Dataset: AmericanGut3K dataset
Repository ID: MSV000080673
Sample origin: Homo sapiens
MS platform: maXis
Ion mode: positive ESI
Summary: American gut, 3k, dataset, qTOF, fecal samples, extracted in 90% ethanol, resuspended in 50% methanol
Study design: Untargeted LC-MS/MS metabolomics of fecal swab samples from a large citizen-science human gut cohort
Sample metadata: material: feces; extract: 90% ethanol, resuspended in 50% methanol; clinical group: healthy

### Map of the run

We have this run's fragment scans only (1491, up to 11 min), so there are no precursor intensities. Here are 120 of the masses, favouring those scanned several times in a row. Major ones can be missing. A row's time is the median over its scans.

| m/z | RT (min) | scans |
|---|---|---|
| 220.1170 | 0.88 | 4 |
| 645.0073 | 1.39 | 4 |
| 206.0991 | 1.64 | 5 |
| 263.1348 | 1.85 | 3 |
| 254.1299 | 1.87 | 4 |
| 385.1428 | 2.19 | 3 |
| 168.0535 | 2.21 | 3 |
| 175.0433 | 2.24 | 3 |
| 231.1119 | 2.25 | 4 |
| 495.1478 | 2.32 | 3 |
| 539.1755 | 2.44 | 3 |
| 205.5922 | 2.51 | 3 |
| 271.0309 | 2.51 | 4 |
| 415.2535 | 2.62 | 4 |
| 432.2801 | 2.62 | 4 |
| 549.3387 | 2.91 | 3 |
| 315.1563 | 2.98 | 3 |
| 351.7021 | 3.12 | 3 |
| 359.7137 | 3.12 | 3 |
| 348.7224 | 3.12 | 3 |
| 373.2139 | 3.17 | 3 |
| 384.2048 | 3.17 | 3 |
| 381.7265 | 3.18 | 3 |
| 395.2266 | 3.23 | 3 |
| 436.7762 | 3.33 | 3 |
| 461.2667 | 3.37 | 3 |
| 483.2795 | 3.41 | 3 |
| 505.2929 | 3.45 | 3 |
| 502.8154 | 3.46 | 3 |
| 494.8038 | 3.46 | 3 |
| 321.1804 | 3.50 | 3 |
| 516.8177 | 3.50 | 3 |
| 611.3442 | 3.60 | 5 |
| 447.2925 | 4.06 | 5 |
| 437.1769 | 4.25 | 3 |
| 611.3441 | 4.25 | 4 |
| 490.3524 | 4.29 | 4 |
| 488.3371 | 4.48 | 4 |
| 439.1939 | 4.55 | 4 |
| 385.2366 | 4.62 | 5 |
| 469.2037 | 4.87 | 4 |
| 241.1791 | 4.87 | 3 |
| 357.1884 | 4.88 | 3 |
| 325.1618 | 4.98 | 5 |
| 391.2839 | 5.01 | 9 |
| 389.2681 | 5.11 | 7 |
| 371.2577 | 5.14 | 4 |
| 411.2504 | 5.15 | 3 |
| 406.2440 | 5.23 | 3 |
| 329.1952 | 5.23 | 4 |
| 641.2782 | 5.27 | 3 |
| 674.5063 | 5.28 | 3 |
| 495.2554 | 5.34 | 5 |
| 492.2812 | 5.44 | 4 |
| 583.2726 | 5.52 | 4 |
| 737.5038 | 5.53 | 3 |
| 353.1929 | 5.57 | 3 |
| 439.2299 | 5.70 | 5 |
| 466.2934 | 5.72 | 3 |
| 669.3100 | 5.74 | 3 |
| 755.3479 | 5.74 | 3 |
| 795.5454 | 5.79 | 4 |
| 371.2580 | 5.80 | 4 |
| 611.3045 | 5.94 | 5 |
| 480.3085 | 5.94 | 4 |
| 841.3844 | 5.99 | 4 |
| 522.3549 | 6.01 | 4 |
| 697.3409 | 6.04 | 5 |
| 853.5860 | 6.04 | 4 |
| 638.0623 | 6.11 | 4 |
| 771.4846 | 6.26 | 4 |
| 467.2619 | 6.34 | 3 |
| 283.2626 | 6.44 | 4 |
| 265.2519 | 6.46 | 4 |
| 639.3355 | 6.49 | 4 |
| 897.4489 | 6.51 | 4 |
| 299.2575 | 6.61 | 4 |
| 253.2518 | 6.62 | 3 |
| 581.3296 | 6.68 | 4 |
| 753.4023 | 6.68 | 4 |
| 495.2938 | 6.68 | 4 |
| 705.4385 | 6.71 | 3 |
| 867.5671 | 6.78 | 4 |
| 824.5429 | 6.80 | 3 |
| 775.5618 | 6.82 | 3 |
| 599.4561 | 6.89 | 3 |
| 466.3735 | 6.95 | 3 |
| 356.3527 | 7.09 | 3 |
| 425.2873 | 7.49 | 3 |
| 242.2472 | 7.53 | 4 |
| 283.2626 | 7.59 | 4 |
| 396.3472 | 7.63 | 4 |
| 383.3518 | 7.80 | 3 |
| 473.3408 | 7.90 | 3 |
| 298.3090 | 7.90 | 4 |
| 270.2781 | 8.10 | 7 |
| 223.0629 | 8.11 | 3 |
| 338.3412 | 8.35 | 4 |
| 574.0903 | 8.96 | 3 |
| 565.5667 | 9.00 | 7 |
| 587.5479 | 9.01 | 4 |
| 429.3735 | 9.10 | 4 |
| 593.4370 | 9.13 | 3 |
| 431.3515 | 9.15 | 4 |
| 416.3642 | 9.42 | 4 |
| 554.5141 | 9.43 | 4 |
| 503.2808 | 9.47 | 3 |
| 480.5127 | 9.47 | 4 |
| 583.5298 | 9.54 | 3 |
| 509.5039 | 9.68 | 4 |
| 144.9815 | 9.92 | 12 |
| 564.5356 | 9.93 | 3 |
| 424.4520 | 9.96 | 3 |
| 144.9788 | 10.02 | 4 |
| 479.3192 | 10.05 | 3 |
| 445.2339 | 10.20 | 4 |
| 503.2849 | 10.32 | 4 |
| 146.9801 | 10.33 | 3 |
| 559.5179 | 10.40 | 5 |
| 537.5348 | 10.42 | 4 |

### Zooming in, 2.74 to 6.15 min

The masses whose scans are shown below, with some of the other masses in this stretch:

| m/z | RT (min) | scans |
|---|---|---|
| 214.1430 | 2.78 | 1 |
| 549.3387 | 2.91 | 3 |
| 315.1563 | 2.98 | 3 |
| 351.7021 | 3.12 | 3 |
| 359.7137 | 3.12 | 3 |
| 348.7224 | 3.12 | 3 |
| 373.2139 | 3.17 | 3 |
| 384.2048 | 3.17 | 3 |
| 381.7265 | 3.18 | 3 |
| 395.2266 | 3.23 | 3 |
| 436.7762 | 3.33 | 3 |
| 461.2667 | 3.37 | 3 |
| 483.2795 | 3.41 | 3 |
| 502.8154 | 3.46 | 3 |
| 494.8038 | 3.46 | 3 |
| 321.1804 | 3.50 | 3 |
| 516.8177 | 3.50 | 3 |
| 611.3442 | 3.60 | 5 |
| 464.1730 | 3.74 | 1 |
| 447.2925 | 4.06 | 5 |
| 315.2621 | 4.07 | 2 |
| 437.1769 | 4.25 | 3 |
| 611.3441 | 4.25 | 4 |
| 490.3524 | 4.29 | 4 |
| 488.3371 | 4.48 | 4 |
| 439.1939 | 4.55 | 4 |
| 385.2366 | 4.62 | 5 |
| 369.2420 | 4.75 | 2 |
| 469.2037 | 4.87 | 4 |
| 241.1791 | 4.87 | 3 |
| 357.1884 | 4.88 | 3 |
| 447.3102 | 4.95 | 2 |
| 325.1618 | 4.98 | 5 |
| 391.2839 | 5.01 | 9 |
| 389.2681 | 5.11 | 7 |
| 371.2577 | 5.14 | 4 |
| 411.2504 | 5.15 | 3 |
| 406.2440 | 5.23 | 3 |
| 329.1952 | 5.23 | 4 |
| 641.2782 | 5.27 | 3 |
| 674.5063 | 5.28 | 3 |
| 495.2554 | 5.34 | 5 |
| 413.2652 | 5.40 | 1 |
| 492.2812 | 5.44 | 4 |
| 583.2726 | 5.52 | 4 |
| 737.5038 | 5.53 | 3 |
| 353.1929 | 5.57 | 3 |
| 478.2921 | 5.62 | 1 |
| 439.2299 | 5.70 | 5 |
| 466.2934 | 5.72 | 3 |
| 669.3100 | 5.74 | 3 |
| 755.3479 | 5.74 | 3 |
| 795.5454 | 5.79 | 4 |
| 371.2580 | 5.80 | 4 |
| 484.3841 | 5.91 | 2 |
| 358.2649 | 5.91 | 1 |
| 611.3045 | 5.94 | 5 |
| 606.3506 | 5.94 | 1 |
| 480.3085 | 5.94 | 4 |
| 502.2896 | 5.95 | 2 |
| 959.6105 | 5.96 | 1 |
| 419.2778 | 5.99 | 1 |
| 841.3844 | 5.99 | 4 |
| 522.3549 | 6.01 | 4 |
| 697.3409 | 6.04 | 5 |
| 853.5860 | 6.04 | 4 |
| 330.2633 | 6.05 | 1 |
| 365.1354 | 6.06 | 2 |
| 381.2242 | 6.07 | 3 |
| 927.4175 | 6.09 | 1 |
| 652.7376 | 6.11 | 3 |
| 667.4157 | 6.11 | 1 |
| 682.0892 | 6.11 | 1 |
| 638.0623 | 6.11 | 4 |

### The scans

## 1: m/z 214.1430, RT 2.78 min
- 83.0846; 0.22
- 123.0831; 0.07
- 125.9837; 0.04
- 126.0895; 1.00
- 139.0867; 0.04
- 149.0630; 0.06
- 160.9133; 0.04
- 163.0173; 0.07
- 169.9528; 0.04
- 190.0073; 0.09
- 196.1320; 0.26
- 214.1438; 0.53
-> The ion is C11H20NO3+. Estimated probability 1.00.
Peaks: 214.1438 = precursor | 196.1320 = C11H18NO2+ (H2O lost) | 126.0895 = C7H12NO+ (C4H8O2 lost) | 83.0846 = C6H11+ (C5H9NO3 lost)

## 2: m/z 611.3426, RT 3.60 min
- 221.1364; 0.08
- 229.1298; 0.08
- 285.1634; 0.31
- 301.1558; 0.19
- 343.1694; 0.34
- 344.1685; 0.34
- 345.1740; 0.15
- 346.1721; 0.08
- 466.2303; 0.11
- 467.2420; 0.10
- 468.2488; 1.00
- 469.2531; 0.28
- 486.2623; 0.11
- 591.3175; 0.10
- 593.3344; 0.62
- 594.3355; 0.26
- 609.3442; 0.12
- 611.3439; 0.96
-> C33H47N4O7+; most likely C33H46N4O7 as [M+H]+. No structure assigned. Estimated probability 0.92.
Peaks: 611.3439 = precursor | 486.2623 = C31H36NO4+ | 467.2420 = C28H35O6+ (C5H12N4O lost) | 466.2303 = C26H32N3O5+ (C7H15NO2 lost) | 344.1685 = C16H26NO7+ | 343.1694 = C24H23O2+ | 301.1558 = C22H21O+

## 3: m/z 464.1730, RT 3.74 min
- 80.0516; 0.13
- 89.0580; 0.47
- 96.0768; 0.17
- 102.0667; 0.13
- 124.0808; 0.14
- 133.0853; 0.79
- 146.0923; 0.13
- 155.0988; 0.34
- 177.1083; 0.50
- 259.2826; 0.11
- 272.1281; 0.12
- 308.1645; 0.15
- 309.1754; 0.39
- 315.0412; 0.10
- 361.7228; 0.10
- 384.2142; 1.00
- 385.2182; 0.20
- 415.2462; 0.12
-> Mass differences fit SO3 to 384.2142. Small ions: 89.0580 C4H9O2+. Commonly read as 89.0580 (polyethylene glycol unit), though other structures fit. Formula: undetermined. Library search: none.

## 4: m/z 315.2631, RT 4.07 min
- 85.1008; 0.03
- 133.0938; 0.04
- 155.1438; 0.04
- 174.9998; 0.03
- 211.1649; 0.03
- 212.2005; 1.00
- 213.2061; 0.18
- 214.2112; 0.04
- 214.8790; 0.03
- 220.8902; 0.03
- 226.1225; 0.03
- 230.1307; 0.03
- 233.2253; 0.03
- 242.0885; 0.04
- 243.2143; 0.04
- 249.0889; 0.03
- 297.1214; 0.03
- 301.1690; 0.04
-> The ion is C17H35N2O3+. A better scan would help confirm this. Estimated probability 0.94.
Chance of each structure for C17H34N2O3 [M+H]+: 2-[3-(decanoylamino)propyl-dimethylazaniumyl]acetate, CCCCCCCCCC(=O)NCCC[N+](C)(C)CC(=O)[O-] (42%) | not listed (58%)
Peaks: 212.2005 = C13H26NO+ (C4H9NO2 lost)

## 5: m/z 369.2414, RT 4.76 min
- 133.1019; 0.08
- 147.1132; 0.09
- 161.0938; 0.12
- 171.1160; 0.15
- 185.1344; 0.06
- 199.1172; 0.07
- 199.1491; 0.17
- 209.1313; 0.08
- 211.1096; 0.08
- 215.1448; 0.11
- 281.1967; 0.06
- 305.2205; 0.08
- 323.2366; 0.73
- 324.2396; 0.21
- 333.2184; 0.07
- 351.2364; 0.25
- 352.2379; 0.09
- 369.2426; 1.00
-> The ion is C24H33O3+. Estimated probability 0.93.
Peaks: 369.2426 = precursor | 333.2184 = C24H29O+ (2 H2O lost) | 323.2366 = C23H31O+ (CH2O2 lost) | 211.1096 = C15H15O+ (C9H18O2 lost) | 209.1313 = C16H17+ (C8H16O3 lost) | 171.1160 = C13H15+ (C11H18O3 lost)

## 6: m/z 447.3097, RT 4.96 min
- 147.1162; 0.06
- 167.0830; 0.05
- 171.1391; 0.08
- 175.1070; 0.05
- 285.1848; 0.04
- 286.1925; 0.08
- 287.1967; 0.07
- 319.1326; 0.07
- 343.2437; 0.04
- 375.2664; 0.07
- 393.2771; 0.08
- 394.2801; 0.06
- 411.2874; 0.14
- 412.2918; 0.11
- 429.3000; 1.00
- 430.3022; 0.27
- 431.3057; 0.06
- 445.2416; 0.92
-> The ion is C27H43O5+. Estimated probability 0.97.
Peaks: 429.3000 = C27H41O4+ (H2O lost) | 412.2918 = C27H40O3+• | 411.2874 = C27H39O3+ (2 H2O lost) | 393.2771 = C27H37O2+ (3 H2O lost) | 375.2664 = C27H35O+ | 343.2437 = C19H35O5+ (C8H8 lost) | 285.1848 = C19H25O2+ (C8H18O3 lost) | 147.1162 = C11H15+

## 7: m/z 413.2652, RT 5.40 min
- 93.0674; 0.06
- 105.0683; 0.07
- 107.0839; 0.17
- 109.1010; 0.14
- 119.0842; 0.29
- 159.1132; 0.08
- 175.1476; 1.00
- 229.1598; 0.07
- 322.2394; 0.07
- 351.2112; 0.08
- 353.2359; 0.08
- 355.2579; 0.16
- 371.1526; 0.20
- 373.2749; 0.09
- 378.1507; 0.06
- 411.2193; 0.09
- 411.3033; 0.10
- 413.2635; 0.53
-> Best ion formula, uncertain: C24H38NaO4+. Estimated probability 0.68.
Chance of each structure for C24H38O4 [M+Na]+: Apocholic acid, CC(CCC(=O)O)C1CCC2=C3CCC4CC(O)CCC4(C)C3CC(O)C21C (25%) | 3beta,6beta-Dihydroxychol-4-en-24-oic Acid, CC(CCC(=O)O)C1CCC2C3CC(O)C4=CC(O)CCC4(C)C3CCC12C (3%) | 3beta,7alpha-Dihydroxychol-4-en-24-oic Acid, CC(CCC(=O)O)C1CCC2C3C(O)CC4=CC(O)CCC4(C)C3CCC12C (3%) | not listed (69%)
Peaks: 413.2635 = precursor | 355.2579 = C22H36NaO2+ (C2H2O2 lost) | 175.1476 = C13H19+ | 119.0842 = C9H11+ | 109.1010 = C8H13+ | 107.0839 = C8H11+ | 105.0683 = C8H9+

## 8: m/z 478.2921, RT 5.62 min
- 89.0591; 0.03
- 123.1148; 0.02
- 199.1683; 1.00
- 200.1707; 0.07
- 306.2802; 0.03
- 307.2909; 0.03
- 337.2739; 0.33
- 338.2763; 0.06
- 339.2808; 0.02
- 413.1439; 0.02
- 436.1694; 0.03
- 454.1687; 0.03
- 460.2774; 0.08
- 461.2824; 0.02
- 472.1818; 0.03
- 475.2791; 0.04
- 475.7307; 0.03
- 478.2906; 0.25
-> Fragments are those of a lysophosphatidylethanolamine. Mass fits LPE 18:2, C23H44NO7P, as [M+H]+.
Peaks: 478.2906 = precursor | 460.2774 = C23H43NO6P+ (H2O lost) | 337.2739 = C21H37O3+ (C2H8NO4P lost) | 199.1683 = C12H23O2+

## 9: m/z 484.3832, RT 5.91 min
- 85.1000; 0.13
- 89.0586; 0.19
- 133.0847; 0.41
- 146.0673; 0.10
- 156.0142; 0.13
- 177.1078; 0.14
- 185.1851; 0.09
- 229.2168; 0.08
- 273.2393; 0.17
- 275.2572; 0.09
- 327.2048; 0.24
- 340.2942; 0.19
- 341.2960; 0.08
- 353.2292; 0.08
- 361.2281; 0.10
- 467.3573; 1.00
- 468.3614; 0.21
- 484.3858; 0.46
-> C24H54NO8+; most likely C24H50O8 as [M+NH4]+. No structure assigned. A better scan would help confirm this. Estimated probability 0.70.
Chance of each structure for C24H50O8 [M+NH4]+: CCCCCCCCCCOCCOCCOCCOCCOCCOCCOCCO (24%) | CCCCCCCCCCC(O)COCCOCCOCCOCCOCCOCCO (4%) | CCCCCC(CCCC)OCCOCCOCCOCCOCCOCCOCCO (3%) | not listed (69%)
Peaks: 484.3858 = precursor | 467.3573 = C24H51O8+ (NH3 lost) | 275.2572 = C16H35O3+ | 133.0847 = C6H13O3+ | 89.0586 = C4H9O2+ | 85.1000 = C6H13+

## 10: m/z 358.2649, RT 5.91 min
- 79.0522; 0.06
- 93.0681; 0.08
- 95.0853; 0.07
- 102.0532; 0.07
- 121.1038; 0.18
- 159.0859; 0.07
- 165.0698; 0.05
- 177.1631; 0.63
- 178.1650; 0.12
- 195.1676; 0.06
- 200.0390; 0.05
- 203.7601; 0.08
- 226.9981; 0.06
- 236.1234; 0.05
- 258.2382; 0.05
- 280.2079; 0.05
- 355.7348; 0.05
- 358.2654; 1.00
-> Small ions: 102.0532 C4H8NO2+, 95.0853 C7H11+. Formula: undetermined. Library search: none.

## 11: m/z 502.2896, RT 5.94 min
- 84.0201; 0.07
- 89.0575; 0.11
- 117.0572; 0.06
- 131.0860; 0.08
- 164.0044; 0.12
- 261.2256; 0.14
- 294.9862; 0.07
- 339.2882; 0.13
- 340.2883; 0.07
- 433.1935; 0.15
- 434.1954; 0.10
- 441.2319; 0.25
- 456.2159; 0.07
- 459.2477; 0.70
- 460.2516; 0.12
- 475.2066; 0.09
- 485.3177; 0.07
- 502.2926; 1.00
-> Formula: undetermined. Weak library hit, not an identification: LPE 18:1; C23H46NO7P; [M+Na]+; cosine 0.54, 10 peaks.

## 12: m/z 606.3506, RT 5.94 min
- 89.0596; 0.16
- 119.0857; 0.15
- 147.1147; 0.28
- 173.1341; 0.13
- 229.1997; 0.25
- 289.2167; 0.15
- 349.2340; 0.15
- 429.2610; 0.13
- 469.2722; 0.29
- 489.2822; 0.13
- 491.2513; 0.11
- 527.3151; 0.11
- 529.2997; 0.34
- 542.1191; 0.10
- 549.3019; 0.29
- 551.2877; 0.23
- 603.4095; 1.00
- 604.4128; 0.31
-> Best ion formula, uncertain: C29H52NO12+. A better scan would help confirm this.

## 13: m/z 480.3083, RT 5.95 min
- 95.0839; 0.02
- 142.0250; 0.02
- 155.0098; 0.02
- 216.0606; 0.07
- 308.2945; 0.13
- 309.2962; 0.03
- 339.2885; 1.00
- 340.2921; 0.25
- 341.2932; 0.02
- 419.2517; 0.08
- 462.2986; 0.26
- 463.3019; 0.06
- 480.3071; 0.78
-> Fragments are those of a lysophosphatidylethanolamine. Mass fits LPE 18:1, C23H46NO7P, as [M+H]+.
Peaks: 480.3071 = precursor | 419.2517 = C21H40O6P+ (C2H7NO lost) | 339.2885 = C21H39O3+ (C2H8NO4P lost) | 308.2945 = C20H38NO+ (C3H9O6P lost) | 216.0606 = C5H15NO6P+

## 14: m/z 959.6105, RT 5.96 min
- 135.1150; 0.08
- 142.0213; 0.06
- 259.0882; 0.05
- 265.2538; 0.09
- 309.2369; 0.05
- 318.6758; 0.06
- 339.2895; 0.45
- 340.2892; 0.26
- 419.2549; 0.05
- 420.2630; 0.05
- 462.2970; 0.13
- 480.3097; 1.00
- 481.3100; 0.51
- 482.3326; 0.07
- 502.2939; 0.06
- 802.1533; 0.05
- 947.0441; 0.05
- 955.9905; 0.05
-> Elutes with scan 13, and the two masses fit one molecule, C23H46NO7P, as [M+H]+ there and [2M+H]+ here. That would make the ion C46H93N2O14P2+.
Peaks: 309.2369 = C14H33N2O5+ | 135.1150 = C10H15+

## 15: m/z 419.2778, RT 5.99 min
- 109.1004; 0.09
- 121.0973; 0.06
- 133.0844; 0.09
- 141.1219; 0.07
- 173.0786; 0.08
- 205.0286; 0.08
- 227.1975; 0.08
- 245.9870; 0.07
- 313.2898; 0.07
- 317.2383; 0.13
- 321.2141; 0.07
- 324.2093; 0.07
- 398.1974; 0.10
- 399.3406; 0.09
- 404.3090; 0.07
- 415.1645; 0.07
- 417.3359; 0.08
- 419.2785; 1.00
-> Best ion formula, uncertain: C25H39O5+. A better scan would help confirm this.

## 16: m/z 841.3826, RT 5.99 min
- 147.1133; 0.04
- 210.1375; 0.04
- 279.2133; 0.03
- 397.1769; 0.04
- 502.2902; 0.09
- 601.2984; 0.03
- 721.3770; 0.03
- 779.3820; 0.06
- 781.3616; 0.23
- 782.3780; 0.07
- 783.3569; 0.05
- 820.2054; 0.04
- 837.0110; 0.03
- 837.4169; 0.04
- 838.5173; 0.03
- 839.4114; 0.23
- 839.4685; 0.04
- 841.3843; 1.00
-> Best ion formula, uncertain: C41H54N8NaO10+. A better scan would help confirm this. Estimated probability 0.79.
Peaks: 841.3843 = precursor | 782.3780 = C40H53N7NaO8+ (CHNO2 lost) | 779.3820 = C40H52N8NaO7+ (CH2O3 lost)

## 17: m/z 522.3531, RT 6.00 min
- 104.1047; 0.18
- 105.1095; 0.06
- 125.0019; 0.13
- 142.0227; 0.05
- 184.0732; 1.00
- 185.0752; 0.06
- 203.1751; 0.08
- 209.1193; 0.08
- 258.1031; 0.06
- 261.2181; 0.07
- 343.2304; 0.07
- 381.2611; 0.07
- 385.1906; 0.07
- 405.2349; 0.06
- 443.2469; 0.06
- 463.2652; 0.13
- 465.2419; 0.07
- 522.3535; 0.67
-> The ion is C26H53NO7P+. Estimated probability 0.97. Likely class: Glycerophospholipids.
Peaks: 522.3535 = precursor | 405.2349 = C20H38O6P+ (C6H15NO lost) | 261.2181 = C18H29O+

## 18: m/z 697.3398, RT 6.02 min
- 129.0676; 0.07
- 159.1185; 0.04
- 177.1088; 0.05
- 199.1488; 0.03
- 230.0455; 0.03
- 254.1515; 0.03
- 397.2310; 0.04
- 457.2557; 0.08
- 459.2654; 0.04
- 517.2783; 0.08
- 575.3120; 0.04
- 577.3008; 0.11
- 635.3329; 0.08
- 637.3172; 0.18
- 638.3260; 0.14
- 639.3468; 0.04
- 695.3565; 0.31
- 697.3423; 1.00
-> Mass differences fit C2H4O2 to 637.3172. Formula: undetermined. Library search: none.

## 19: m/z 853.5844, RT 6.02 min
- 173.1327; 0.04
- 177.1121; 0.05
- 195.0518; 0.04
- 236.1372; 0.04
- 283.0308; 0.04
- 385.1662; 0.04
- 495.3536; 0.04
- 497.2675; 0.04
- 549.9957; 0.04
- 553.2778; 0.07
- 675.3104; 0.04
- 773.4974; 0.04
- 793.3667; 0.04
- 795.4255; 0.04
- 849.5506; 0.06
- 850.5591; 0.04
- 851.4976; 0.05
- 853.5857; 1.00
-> The ion is C42H86NaO15+. Another ion of the same compound would help confirm this.

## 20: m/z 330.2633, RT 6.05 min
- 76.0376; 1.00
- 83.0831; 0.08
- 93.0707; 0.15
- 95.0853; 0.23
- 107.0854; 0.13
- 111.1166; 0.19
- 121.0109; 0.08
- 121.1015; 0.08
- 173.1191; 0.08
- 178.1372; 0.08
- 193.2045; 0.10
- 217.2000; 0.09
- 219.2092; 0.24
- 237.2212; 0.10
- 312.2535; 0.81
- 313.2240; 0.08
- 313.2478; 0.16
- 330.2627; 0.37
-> [M+H]+ of C18H35NO4; probably 3-hydroxyhexadecanoyl glycine, CCCCCCCCCCCCCC(O)CC(=O)NCC(=O)O or a near isomer. Estimated probability 0.73. Likely class: Carboxylic acids and derivatives.
Peaks: 330.2627 = precursor | 312.2535 = C18H34NO3+ (H2O lost) | 237.2212 = C16H29O+ (C2H7NO3 lost) | 219.2092 = C16H27+ | 121.1015 = C9H13+ | 111.1166 = C8H15+ | 107.0854 = C8H11+ | 95.0853 = C7H11+

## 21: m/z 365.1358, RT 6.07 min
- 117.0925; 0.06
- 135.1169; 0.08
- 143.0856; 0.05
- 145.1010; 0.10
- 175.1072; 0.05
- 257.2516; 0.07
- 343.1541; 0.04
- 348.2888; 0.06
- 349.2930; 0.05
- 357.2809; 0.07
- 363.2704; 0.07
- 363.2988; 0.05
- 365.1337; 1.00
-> The ion is C20H22NaO5+. Another ion of the same compound would help confirm this.

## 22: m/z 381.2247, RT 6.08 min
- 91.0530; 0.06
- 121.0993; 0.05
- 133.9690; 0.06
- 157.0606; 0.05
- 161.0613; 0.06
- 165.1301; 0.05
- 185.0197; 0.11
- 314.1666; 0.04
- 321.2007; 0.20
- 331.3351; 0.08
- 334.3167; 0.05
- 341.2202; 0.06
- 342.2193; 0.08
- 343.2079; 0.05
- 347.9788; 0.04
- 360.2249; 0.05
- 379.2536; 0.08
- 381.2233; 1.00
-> Best ion formula, uncertain: C19H34NaO6+. A better scan would help confirm this.

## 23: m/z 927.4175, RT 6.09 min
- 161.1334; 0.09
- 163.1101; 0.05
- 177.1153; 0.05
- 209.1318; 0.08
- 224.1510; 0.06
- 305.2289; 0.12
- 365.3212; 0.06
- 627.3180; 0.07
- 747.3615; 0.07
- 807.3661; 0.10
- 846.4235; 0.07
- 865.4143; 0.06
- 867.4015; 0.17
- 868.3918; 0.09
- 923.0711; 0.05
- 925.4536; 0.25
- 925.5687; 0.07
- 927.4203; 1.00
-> Formula: undetermined. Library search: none.

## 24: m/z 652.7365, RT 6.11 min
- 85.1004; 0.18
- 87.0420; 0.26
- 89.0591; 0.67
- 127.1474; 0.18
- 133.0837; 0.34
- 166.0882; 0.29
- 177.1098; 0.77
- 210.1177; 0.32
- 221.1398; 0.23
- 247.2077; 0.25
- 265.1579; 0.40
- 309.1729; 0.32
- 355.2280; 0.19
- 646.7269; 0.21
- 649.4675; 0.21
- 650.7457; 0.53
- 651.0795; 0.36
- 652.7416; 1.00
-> Small ions: 127.1474 C9H19+, 89.0591 C4H9O2+, 85.1004 C6H13+. Commonly read as 89.0591 (polyethylene glycol unit), though other structures fit. Formula: undetermined. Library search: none.

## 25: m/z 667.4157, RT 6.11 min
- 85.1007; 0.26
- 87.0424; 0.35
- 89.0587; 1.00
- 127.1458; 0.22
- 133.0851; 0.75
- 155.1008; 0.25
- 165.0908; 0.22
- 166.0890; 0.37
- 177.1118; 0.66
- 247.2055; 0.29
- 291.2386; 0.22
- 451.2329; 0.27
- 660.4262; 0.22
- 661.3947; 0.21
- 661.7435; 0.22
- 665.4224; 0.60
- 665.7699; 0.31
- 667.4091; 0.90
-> Small ions: 89.0587 C4H9O2+, 87.0424 C4H7O2+, 85.1007 C6H13+. Commonly read as 89.0587 (polyethylene glycol unit), though other structures fit. Formula: undetermined. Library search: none.

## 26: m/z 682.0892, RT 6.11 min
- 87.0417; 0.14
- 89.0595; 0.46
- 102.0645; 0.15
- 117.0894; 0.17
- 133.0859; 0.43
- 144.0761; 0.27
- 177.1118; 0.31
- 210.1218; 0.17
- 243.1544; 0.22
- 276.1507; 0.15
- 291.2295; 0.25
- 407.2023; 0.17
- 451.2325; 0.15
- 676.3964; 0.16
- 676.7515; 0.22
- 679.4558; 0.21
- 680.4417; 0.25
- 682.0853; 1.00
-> Small ions: 133.0859 C6H13O3+, 102.0645 C3H8N3O+, 89.0595 C4H9O2+. Commonly read as 133.0859 (polyethylene glycol unit), 89.0595 (polyethylene glycol unit), though other structures fit. Formula: undetermined. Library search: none.

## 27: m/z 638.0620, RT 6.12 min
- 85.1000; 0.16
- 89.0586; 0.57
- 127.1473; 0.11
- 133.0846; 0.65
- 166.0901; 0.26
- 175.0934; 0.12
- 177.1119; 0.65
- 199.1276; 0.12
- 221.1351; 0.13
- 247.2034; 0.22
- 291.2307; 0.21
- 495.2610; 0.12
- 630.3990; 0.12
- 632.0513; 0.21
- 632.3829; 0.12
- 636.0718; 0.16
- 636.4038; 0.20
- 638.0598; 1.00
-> Small ions: 127.1473 C9H19+, 89.0586 C4H9O2+, 85.1000 C6H13+. Commonly read as 89.0586 (polyethylene glycol unit), though other structures fit. Formula: undetermined. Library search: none.

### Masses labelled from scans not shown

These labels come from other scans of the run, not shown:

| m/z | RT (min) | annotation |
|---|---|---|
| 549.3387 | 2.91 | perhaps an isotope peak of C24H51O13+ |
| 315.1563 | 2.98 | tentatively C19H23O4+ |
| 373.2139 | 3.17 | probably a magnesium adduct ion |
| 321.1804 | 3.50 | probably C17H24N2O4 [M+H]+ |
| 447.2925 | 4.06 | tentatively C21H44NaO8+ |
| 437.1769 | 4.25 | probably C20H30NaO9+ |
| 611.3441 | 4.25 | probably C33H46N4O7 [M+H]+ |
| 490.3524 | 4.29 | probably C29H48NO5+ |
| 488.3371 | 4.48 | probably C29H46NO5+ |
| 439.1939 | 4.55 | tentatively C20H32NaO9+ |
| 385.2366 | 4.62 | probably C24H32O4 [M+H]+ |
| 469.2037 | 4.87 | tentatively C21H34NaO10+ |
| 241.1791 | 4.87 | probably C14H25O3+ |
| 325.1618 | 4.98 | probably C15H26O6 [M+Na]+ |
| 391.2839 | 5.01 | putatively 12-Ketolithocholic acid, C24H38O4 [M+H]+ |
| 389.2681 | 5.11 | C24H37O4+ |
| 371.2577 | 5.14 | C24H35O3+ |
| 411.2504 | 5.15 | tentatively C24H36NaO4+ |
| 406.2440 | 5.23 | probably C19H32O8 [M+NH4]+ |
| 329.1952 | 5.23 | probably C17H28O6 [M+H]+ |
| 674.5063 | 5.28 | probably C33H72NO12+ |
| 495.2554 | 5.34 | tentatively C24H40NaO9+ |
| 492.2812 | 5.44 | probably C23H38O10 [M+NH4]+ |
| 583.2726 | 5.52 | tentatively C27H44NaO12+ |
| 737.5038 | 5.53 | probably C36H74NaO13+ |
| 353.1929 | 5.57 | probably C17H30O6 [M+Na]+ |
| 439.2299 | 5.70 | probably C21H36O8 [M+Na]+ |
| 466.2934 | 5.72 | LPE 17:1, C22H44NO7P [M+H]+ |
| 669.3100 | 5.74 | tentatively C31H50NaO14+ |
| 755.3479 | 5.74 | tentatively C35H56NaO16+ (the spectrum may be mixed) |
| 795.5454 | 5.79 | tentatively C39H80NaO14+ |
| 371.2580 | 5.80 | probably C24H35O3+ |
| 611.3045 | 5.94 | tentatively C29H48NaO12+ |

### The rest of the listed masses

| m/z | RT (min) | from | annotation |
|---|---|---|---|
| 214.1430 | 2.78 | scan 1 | C11H20NO3+ |
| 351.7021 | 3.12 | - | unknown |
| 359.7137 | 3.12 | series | likely an ethoxylated polymer, one of a series with steps of C2H4O |
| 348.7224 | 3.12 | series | likely an ethoxylated polymer, one of a series with steps of C2H4O |
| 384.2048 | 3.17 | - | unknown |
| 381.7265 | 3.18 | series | likely an ethoxylated polymer, one of a series with steps of C2H4O |
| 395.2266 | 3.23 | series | likely an ethoxylated polymer, one of a series with steps of C2H4O |
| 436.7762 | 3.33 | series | likely an ethoxylated polymer, one of a series with steps of C2H4O |
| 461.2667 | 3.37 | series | likely an ethoxylated polymer, one of a series with steps of C2H4O |
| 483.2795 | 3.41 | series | likely an ethoxylated polymer, one of a series with steps of C2H4O |
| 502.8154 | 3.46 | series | likely an ethoxylated polymer, one of a series with steps of C2H4O |
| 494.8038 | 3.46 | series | likely an ethoxylated polymer, one of a series with steps of C2H4O |
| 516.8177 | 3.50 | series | likely an ethoxylated polymer, one of a series with steps of C2H4O |
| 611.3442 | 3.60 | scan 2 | probably C33H46N4O7 [M+H]+ |
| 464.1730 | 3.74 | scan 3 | unknown |
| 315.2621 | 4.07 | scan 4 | probably C17H35N2O3+ |
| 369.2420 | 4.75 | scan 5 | C24H33O3+ |
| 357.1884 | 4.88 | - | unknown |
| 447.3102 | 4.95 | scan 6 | C27H43O5+ |
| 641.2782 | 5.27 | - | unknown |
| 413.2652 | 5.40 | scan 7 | tentatively C24H38NaO4+ |
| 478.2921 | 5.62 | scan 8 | LPE 18:2, C23H44NO7P [M+H]+ |
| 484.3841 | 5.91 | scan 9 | probably C24H50O8 [M+NH4]+ |
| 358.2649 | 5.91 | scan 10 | unknown |
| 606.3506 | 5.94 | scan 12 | tentatively C29H52NO12+ |
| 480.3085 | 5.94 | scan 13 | LPE 18:1, C23H46NO7P [M+H]+ |
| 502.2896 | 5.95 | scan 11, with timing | probably [M+Na]+ of the molecule that gives 480.3085 (LPE 18:1) |
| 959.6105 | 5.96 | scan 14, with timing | probably [2M+H]+ of the molecule that gives 480.3085 (LPE 18:1) |
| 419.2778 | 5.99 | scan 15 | tentatively C25H39O5+ |
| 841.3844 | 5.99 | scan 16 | tentatively C41H54N8NaO10+ |
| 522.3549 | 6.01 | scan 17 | C26H53NO7P+ |
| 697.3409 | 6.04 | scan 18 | unknown |
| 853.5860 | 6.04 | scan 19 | probably C42H86NaO15+ |
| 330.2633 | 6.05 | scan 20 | likely 3-hydroxyhexadecanoyl glycine or an isomer, C18H35NO4 [M+H]+ |
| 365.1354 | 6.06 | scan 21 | probably C20H22NaO5+ |
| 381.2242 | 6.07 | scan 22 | tentatively C19H34NaO6+ |
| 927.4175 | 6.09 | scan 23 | unknown |
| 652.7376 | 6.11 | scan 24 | unknown |
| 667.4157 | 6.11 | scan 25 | unknown |
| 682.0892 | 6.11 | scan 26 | unknown |
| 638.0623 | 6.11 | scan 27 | unknown |

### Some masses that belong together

- At 5.94 min, 3 masses probably come from one molecule, LPE 18:1 (C23H46NO7P): 480.3085 [M+H]+, 502.2896 [M+Na]+ and 959.6105 [2M+H]+.